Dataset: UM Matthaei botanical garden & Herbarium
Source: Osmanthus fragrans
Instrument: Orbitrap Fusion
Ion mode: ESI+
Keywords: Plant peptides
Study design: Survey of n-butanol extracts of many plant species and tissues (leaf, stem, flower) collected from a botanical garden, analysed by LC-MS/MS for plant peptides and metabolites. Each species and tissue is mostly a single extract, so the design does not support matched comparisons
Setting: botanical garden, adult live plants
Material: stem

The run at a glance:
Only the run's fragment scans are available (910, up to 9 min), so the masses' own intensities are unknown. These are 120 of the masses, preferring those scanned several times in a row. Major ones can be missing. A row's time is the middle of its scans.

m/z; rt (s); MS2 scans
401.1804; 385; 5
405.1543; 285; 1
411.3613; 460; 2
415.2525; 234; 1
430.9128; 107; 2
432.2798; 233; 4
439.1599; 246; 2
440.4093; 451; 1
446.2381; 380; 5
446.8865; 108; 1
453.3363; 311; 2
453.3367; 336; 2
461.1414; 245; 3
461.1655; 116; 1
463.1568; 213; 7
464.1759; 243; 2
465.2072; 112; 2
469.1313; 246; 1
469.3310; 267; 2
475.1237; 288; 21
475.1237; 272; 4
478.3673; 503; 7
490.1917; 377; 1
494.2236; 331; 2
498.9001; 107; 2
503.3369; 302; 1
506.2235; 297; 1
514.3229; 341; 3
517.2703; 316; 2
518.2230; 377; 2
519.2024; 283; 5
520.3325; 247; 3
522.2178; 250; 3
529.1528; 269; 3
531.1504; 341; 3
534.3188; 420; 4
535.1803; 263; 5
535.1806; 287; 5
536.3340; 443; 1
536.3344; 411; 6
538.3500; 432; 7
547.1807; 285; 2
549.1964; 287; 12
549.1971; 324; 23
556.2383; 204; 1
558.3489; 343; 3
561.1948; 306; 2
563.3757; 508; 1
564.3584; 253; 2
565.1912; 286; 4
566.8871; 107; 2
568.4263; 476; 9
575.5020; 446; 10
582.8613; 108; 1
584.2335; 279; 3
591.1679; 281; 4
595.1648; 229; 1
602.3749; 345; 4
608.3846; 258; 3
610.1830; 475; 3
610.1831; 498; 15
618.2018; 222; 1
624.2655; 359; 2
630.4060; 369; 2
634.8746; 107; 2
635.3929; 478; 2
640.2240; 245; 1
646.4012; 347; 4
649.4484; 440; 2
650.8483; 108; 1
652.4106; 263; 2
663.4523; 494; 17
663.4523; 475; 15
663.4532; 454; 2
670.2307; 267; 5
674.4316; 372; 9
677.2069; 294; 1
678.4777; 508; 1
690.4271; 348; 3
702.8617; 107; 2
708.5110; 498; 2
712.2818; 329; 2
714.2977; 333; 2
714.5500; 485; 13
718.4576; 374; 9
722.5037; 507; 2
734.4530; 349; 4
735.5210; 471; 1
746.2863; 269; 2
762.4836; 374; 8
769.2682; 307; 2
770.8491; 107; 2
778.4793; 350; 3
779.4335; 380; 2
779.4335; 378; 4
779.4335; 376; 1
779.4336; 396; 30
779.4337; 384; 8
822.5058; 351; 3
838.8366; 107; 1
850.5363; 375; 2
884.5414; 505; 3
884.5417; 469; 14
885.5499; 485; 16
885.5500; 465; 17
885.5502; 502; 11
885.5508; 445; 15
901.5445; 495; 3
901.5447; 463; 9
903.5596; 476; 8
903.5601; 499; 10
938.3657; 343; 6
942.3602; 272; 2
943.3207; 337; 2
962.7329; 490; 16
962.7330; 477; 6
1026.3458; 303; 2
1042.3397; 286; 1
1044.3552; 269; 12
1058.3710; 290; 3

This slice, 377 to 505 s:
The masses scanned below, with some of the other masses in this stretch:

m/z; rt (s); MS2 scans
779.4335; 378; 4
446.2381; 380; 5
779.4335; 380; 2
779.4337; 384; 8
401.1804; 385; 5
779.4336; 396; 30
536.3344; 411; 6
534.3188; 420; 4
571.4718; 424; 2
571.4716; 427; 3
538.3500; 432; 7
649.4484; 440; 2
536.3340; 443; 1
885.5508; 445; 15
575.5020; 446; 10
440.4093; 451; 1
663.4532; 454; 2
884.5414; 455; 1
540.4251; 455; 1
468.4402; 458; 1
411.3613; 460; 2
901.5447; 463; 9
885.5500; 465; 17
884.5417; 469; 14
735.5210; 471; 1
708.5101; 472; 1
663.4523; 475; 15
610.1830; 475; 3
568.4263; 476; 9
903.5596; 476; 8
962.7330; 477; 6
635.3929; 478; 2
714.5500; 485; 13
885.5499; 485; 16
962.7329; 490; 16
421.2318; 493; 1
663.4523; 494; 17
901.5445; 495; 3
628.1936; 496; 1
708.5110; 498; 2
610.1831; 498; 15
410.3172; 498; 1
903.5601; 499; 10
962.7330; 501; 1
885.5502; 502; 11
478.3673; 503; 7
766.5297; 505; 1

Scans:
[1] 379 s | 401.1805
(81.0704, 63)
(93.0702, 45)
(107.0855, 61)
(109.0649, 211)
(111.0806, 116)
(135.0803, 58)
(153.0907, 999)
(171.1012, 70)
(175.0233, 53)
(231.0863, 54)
Best ion formula, uncertain: C19H29O9+. Estimated probability 0.81.
Peak formulas, by exact mass:
  231.0863 C10H15O6+
  175.0233 C6H7O6+
  171.1012 C9H15O3+
  153.0907 C9H13O2+
  135.0803 C9H11O+
  111.0806 C7H11O+
  109.0649 C7H9O+
  107.0855 C8H11+
  93.0702 C7H9+
  81.0704 C6H9+

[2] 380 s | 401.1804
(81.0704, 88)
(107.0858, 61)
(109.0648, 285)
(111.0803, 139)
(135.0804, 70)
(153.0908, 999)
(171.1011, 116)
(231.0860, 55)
Best ion formula, uncertain: C19H29O9+. Estimated probability 0.81.
Peak formulas, by exact mass:
  231.0860 C10H15O6+
  171.1011 C9H15O3+
  153.0908 C9H13O2+
  135.0804 C9H11O+
  111.0803 C7H11O+
  109.0648 C7H9O+
  107.0858 C8H11+
  81.0704 C6H9+

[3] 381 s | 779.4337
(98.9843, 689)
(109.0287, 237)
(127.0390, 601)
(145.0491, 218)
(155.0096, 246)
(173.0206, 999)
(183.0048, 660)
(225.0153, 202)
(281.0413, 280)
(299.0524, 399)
Best ion formula, uncertain: C40H63N2O13+. This ion alone may not settle the call. Estimated probability 0.55.
Peak formulas, by exact mass:
  299.0524 C11H11N2O8+
  281.0413 C11H9N2O7+
  225.0153 C8H5N2O6+
  155.0096 C5H3N2O4+
  145.0491 C6H9O4+
  127.0390 C6H7O3+
  109.0287 C6H5O2+

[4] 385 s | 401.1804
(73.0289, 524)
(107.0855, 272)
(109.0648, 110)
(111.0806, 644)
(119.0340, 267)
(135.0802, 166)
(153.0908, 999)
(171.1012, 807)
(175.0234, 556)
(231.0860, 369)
Best ion formula, uncertain: C19H29O9+. Estimated probability 0.81.
Peak formulas, by exact mass:
  231.0860 C10H15O6+
  175.0234 C6H7O6+
  171.1012 C9H15O3+
  153.0908 C9H13O2+
  135.0802 C9H11O+
  119.0340 C4H7O4+
  111.0806 C7H11O+
  109.0648 C7H9O+
  107.0855 C8H11+
  73.0289 C3H5O2+

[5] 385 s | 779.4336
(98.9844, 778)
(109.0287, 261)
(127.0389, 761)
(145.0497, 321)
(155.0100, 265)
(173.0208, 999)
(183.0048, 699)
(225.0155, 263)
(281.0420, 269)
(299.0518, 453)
Low-mass fragments fit 109.0287 C6H5O2+.

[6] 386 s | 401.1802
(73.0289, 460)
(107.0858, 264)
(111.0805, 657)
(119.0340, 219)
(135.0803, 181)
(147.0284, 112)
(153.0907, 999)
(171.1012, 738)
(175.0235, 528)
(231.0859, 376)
Best ion formula, uncertain: C19H29O9+. Estimated probability 0.81.
Peak formulas, by exact mass:
  231.0859 C10H15O6+
  175.0235 C6H7O6+
  171.1012 C9H15O3+
  153.0907 C9H13O2+
  147.0284 C5H7O5+
  135.0803 C9H11O+
  119.0340 C4H7O4+
  111.0805 C7H11O+
  107.0858 C8H11+
  73.0289 C3H5O2+

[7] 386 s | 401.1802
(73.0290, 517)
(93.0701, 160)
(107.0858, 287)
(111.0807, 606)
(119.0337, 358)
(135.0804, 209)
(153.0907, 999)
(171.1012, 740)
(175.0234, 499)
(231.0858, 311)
Best ion formula, uncertain: C19H29O9+. Estimated probability 0.81.
Peak formulas, by exact mass:
  231.0858 C10H15O6+
  175.0234 C6H7O6+
  171.1012 C9H15O3+
  153.0907 C9H13O2+
  135.0804 C9H11O+
  119.0337 C4H7O4+
  111.0807 C7H11O+
  107.0858 C8H11+
  93.0701 C7H9+
  73.0290 C3H5O2+

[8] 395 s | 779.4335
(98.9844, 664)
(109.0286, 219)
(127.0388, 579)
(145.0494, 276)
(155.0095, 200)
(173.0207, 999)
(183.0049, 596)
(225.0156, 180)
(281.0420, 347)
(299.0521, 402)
Best ion formula, uncertain: C40H63N2O13+. This ion alone may not settle the call. Estimated probability 0.68.
Peak formulas, by exact mass:
  299.0521 C11H11N2O8+
  281.0420 C11H9N2O7+
  225.0156 C8H5N2O6+
  155.0095 C5H3N2O4+
  145.0494 C6H9O4+
  127.0388 C6H7O3+
  109.0286 C6H5O2+

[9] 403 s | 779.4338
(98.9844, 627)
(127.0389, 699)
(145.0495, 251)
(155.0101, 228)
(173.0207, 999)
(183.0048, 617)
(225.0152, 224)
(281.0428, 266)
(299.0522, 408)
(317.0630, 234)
Unknown.

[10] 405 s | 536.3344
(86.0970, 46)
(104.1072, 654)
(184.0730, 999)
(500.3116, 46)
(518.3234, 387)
Tentatively the lipid LPC 18:2;O (C26H50NO8P, [M+H]+). Estimated probability 0.95.
Peak formulas, by exact mass:
  518.3234 C26H49NO7P+ loss of H2O
  500.3116 C26H47NO6P+ loss of 2 H2O
  184.0730 C5H15NO4P+
  104.1072 C5H14NO+
  86.0970 C5H12N+

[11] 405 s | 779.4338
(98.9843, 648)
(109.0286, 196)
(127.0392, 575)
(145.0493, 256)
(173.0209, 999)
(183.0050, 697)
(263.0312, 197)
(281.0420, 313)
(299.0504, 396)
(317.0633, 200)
Low-mass fragments fit 127.0392 C6H7O3+, 109.0286 C6H5O2+.

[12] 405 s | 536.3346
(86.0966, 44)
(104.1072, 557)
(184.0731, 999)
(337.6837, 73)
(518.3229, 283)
Tentatively the lipid LPC 18:2;O (C26H50NO8P, [M+H]+). Estimated probability 0.94.
Peak formulas, by exact mass:
  518.3229 C26H49NO7P+ loss of H2O
  184.0731 C5H15NO4P+
  104.1072 C5H14NO+
  86.0966 C5H12N+

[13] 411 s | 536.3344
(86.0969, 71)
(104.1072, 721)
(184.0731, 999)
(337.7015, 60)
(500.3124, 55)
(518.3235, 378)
Tentatively the lipid LPC 18:2;O (C26H50NO8P, [M+H]+). Estimated probability 0.94.
Peak formulas, by exact mass:
  518.3235 C26H49NO7P+ loss of H2O
  500.3124 C26H47NO6P+ loss of 2 H2O
  184.0731 C5H15NO4P+
  104.1072 C5H14NO+
  86.0969 C5H12N+

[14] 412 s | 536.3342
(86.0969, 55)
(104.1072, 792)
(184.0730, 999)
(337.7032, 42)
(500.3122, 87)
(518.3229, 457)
Tentatively the lipid LPC 18:2;O (C26H50NO8P, [M+H]+). Estimated probability 0.94.
Peak formulas, by exact mass:
  518.3229 C26H49NO7P+ loss of H2O
  500.3122 C26H47NO6P+ loss of 2 H2O
  184.0730 C5H15NO4P+
  104.1072 C5H14NO+
  86.0969 C5H12N+

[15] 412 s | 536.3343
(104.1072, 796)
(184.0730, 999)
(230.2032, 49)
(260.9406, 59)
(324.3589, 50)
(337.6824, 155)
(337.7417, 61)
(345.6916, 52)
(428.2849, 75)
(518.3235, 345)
Tentatively the lipid LPC 18:2;O (C26H50NO8P, [M+H]+). Estimated probability 0.91.
Peak formulas, by exact mass:
  518.3235 C26H49NO7P+ loss of H2O
  184.0730 C5H15NO4P+
  104.1072 C5H14NO+

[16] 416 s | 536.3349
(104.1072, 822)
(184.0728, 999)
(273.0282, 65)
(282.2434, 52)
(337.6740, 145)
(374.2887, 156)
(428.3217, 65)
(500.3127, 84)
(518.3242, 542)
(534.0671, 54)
Likely formula C26H50NO8P ([M+H]+, ion C26H51NO8P+). Estimated probability 0.75.
Peak formulas, by exact mass:
  518.3242 C26H49NO7P+ loss of H2O
  500.3127 C26H47NO6P+ loss of 2 H2O
  374.2887 C20H40NO5+
  282.2434 C17H32NO2+
  184.0728 C5H15NO4P+
  104.1072 C5H14NO+

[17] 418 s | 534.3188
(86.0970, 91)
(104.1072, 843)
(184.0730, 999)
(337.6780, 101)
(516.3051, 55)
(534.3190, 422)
Likely the lipid PC 18:2 (C26H48NO8P, [M+H]+). Estimated probability 0.88.
Peak formulas, by exact mass:
  534.3190 precursor
  184.0730 C5H15NO4P+
  104.1072 C5H14NO+
  86.0970 C5H12N+

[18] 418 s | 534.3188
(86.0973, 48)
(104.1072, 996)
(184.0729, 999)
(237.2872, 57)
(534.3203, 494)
Likely the lipid PC 18:2 (C26H48NO8P, [M+H]+). Estimated probability 0.88.
Peak formulas, by exact mass:
  534.3203 precursor
  184.0729 C5H15NO4P+
  104.1072 C5H14NO+
  86.0973 C5H12N+

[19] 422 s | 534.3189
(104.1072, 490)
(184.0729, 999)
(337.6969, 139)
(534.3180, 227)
Likely the lipid PC 18:2 (C26H48NO8P, [M+H]+). Estimated probability 0.87.
Peak formulas, by exact mass:
  534.3180 precursor
  184.0729 C5H15NO4P+
  104.1072 C5H14NO+

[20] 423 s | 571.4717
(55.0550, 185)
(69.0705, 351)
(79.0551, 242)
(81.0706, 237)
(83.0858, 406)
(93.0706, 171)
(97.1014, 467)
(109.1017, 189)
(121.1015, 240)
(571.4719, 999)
Best ion formula, uncertain: C37H63O4+.
Peak formulas, by exact mass:
  571.4719 precursor
  121.1015 C9H13+
  109.1017 C8H13+
  97.1014 C7H13+
  93.0706 C7H9+
  83.0858 C6H11+
  81.0706 C6H9+
  79.0551 C6H7+
  69.0705 C5H9+
  55.0550 C4H7+

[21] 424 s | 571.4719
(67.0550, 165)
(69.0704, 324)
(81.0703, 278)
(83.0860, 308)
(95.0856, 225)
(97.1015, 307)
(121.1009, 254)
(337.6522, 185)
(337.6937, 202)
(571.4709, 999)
Best ion formula, uncertain: C37H63O4+.
Peak formulas, by exact mass:
  571.4709 precursor
  121.1009 C9H13+
  97.1015 C7H13+
  95.0856 C7H11+
  83.0860 C6H11+
  81.0703 C6H9+
  69.0704 C5H9+
  67.0550 C5H7+

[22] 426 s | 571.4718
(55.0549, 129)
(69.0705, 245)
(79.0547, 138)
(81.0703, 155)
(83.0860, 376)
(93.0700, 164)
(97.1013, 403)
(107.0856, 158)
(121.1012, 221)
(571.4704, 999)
Best ion formula, uncertain: C37H63O4+.
Peak formulas, by exact mass:
  571.4704 precursor
  121.1012 C9H13+
  107.0856 C8H11+
  97.1013 C7H13+
  93.0700 C7H9+
  83.0860 C6H11+
  81.0703 C6H9+
  79.0547 C6H7+
  69.0705 C5H9+
  55.0549 C4H7+

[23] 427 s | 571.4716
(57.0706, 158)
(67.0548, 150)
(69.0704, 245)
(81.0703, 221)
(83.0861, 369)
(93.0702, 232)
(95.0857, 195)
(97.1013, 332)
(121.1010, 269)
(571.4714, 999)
Best ion formula, uncertain: C37H63O4+.
Peak formulas, by exact mass:
  571.4714 precursor
  121.1010 C9H13+
  97.1013 C7H13+
  95.0857 C7H11+
  93.0702 C7H9+
  83.0861 C6H11+
  81.0703 C6H9+
  69.0704 C5H9+
  67.0548 C5H7+
  57.0706 C4H9+

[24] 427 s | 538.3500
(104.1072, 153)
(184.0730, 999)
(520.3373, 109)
Likely the lipid LPC 18:1;O (C26H52NO8P, [M+H]+). Estimated probability 0.89.
Peak formulas, by exact mass:
  184.0730 C5H15NO4P+
  104.1072 C5H14NO+

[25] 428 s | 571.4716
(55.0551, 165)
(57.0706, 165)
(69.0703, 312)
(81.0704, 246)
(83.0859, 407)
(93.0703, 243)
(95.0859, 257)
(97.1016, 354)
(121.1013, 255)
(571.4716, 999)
Best ion formula, uncertain: C37H63O4+.
Peak formulas, by exact mass:
  571.4716 precursor
  121.1013 C9H13+
  97.1016 C7H13+
  95.0859 C7H11+
  93.0703 C7H9+
  83.0859 C6H11+
  81.0704 C6H9+
  69.0703 C5H9+
  57.0706 C4H9+
  55.0551 C4H7+

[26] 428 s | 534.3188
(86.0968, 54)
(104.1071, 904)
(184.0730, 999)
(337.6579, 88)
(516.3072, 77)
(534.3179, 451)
Likely the lipid PC 18:2 (C26H48NO8P, [M+H]+). Estimated probability 0.88.
Peak formulas, by exact mass:
  534.3179 precursor
  516.3072 C26H47NO7P+ loss of H2O
  184.0730 C5H15NO4P+
  104.1071 C5H14NO+
  86.0968 C5H12N+

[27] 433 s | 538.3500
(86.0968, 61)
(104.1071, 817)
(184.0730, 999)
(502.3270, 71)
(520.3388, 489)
[M+H]+ of LPC 18:1;O, C26H52NO8P. Estimated probability 0.91.
Peak formulas, by exact mass:
  520.3388 C26H51NO7P+ loss of H2O
  184.0730 C5H15NO4P+
  104.1071 C5H14NO+
  86.0968 C5H12N+

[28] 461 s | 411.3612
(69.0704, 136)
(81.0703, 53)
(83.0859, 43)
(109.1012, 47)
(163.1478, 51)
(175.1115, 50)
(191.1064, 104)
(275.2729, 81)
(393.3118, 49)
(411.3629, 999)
Best ion formula, uncertain: C29H47O+. Estimated probability 0.50.
Peak formulas, by exact mass:
  411.3629 precursor
  275.2729 C20H35+
  175.1115 C12H15O+
  163.1478 C12H19+
  109.1012 C8H13+
  83.0859 C6H11+
  81.0703 C6H9+
  69.0704 C5H9+

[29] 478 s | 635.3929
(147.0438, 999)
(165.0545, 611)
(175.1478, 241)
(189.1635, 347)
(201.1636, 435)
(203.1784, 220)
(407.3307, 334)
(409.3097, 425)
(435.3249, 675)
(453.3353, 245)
Likely formula C39H54O7 ([M+H]+, ion C39H55O7+). Estimated probability 0.98.
Peak formulas, by exact mass:
  453.3353 C30H45O3+
  435.3249 C30H43O2+
  409.3097 C28H41O2+
  407.3307 C29H43O+
  201.1636 C15H21+
  189.1635 C14H21+
  175.1478 C13H19+
  165.0545 C9H9O3+
  147.0438 C9H7O2+

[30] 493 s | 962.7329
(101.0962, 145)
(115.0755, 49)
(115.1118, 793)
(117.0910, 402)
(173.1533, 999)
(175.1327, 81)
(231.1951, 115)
Best ion formula, uncertain: C49H104NO16+. Estimated probability 0.50.
Possible structures for C49H100O16 [M+NH4]+ (probability):
  CCCCOCC(C)OCC(C)OCC(C)OCC(C)OCC(C)OCC(C)OCC(C)OCC(C)OCC(C)OCC(C)OCC(C)OCC(C)OCC(C)OCC(C)OCC(C)O (in silico) (0.13)
  other (0.87)
Peak formulas, by exact mass:
  231.1951 C13H27O3+
  175.1327 C9H19O3+
  173.1533 C10H21O2+
  117.0910 C6H13O2+
  115.1118 C7H15O+
  115.0755 C6H11O2+
  101.0962 C6H13O+

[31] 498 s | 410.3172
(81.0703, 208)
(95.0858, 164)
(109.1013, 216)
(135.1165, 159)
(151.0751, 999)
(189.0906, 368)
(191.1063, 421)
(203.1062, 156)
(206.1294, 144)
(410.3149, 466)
The ion is best explained as C28H42O2+.
Peak formulas, by exact mass:
  410.3149 precursor
  206.1294 C13H18O2+•
  203.1062 C13H15O2+
  191.1063 C12H15O2+
  189.0906 C12H13O2+
  151.0751 C9H11O2+
  135.1165 C10H15+
  109.1013 C8H13+
  95.0858 C7H11+
  81.0703 C6H9+

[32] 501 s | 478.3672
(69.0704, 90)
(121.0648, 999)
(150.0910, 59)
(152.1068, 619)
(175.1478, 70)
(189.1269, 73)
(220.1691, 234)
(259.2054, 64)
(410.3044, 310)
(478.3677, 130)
Likely formula C32H47NO2 ([M+H]+, ion C32H48NO2+). Estimated probability 0.73.
Possible structures for C32H47NO2 [M+H]+ (probability):
  CCC=CCC=CCC=CCC=CCCCCC(=O)N(C)CCc1ccc(OCC=C(C)C)cc1 (in silico) (0.11)
  other (0.89)
Peak formulas, by exact mass:
  478.3677 precursor
  410.3044 C27H40NO2+ loss of C5H8
  259.2054 C18H27O+
  220.1691 C14H22NO+
  189.1269 C13H17O+
  175.1478 C13H19+
  152.1068 C9H14NO+
  150.0910 C9H12NO+
  121.0648 C8H9O+
  69.0704 C5H9+

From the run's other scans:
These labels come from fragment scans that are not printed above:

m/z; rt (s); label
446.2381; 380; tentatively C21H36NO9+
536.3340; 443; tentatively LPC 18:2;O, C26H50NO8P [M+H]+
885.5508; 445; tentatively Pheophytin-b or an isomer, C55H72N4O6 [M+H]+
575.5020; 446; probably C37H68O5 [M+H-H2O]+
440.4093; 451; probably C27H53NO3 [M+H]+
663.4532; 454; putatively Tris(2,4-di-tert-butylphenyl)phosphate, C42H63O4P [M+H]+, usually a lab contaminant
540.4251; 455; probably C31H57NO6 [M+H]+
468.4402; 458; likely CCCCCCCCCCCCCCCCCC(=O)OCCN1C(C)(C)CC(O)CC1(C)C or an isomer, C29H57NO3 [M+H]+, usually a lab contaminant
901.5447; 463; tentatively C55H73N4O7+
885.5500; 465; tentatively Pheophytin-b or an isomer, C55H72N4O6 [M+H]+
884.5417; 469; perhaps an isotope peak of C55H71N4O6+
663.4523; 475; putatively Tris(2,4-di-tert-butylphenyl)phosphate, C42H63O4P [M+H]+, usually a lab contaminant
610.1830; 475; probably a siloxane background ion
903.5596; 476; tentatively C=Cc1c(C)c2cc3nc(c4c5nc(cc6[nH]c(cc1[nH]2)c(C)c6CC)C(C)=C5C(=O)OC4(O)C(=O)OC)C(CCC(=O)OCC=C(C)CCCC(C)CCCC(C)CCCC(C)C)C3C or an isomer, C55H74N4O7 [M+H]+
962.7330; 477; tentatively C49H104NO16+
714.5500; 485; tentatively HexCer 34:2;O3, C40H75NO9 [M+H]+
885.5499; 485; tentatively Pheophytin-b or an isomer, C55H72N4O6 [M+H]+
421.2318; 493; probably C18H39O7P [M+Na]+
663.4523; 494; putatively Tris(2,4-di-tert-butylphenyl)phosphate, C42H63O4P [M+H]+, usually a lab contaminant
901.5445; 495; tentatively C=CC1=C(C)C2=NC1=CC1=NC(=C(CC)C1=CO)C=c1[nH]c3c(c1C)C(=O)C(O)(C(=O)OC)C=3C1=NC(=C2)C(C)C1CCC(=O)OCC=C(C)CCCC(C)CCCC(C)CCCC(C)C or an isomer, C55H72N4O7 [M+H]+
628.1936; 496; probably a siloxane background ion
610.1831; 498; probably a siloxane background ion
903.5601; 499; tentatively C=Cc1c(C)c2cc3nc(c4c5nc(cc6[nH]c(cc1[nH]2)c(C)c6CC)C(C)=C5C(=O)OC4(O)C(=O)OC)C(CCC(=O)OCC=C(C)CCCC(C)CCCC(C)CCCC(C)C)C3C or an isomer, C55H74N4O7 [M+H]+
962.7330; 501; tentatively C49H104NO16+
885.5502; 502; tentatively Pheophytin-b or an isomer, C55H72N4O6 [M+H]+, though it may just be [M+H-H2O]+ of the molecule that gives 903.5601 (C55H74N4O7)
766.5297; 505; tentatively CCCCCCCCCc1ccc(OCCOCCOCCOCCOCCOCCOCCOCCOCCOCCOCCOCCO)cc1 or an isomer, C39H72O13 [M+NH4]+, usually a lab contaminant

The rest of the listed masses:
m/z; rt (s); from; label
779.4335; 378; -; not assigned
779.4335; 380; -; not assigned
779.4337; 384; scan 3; tentatively C40H63N2O13+
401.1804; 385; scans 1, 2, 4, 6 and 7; tentatively C19H29O9+
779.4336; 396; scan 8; tentatively C40H63N2O13+
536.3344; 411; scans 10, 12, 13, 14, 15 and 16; tentatively LPC 18:2;O, C26H50NO8P [M+H]+
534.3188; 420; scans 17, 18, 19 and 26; likely PC 18:2, C26H48NO8P [M+H]+
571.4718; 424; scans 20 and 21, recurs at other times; tentatively C37H63O4+ (perhaps background, or a peak's tail)
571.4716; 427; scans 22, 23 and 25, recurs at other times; tentatively C37H63O4+ (perhaps background, or a peak's tail)
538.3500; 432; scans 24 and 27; likely LPC 18:1;O, C26H52NO8P [M+H]+
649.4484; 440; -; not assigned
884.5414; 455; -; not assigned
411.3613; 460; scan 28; tentatively C29H47O+
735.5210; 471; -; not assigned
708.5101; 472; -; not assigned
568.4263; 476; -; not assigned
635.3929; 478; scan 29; probably C39H54O7 [M+H]+
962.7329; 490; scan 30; tentatively C49H104NO16+
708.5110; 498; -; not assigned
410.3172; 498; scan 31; C28H42O2+
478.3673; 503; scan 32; probably C32H47NO2 [M+H]+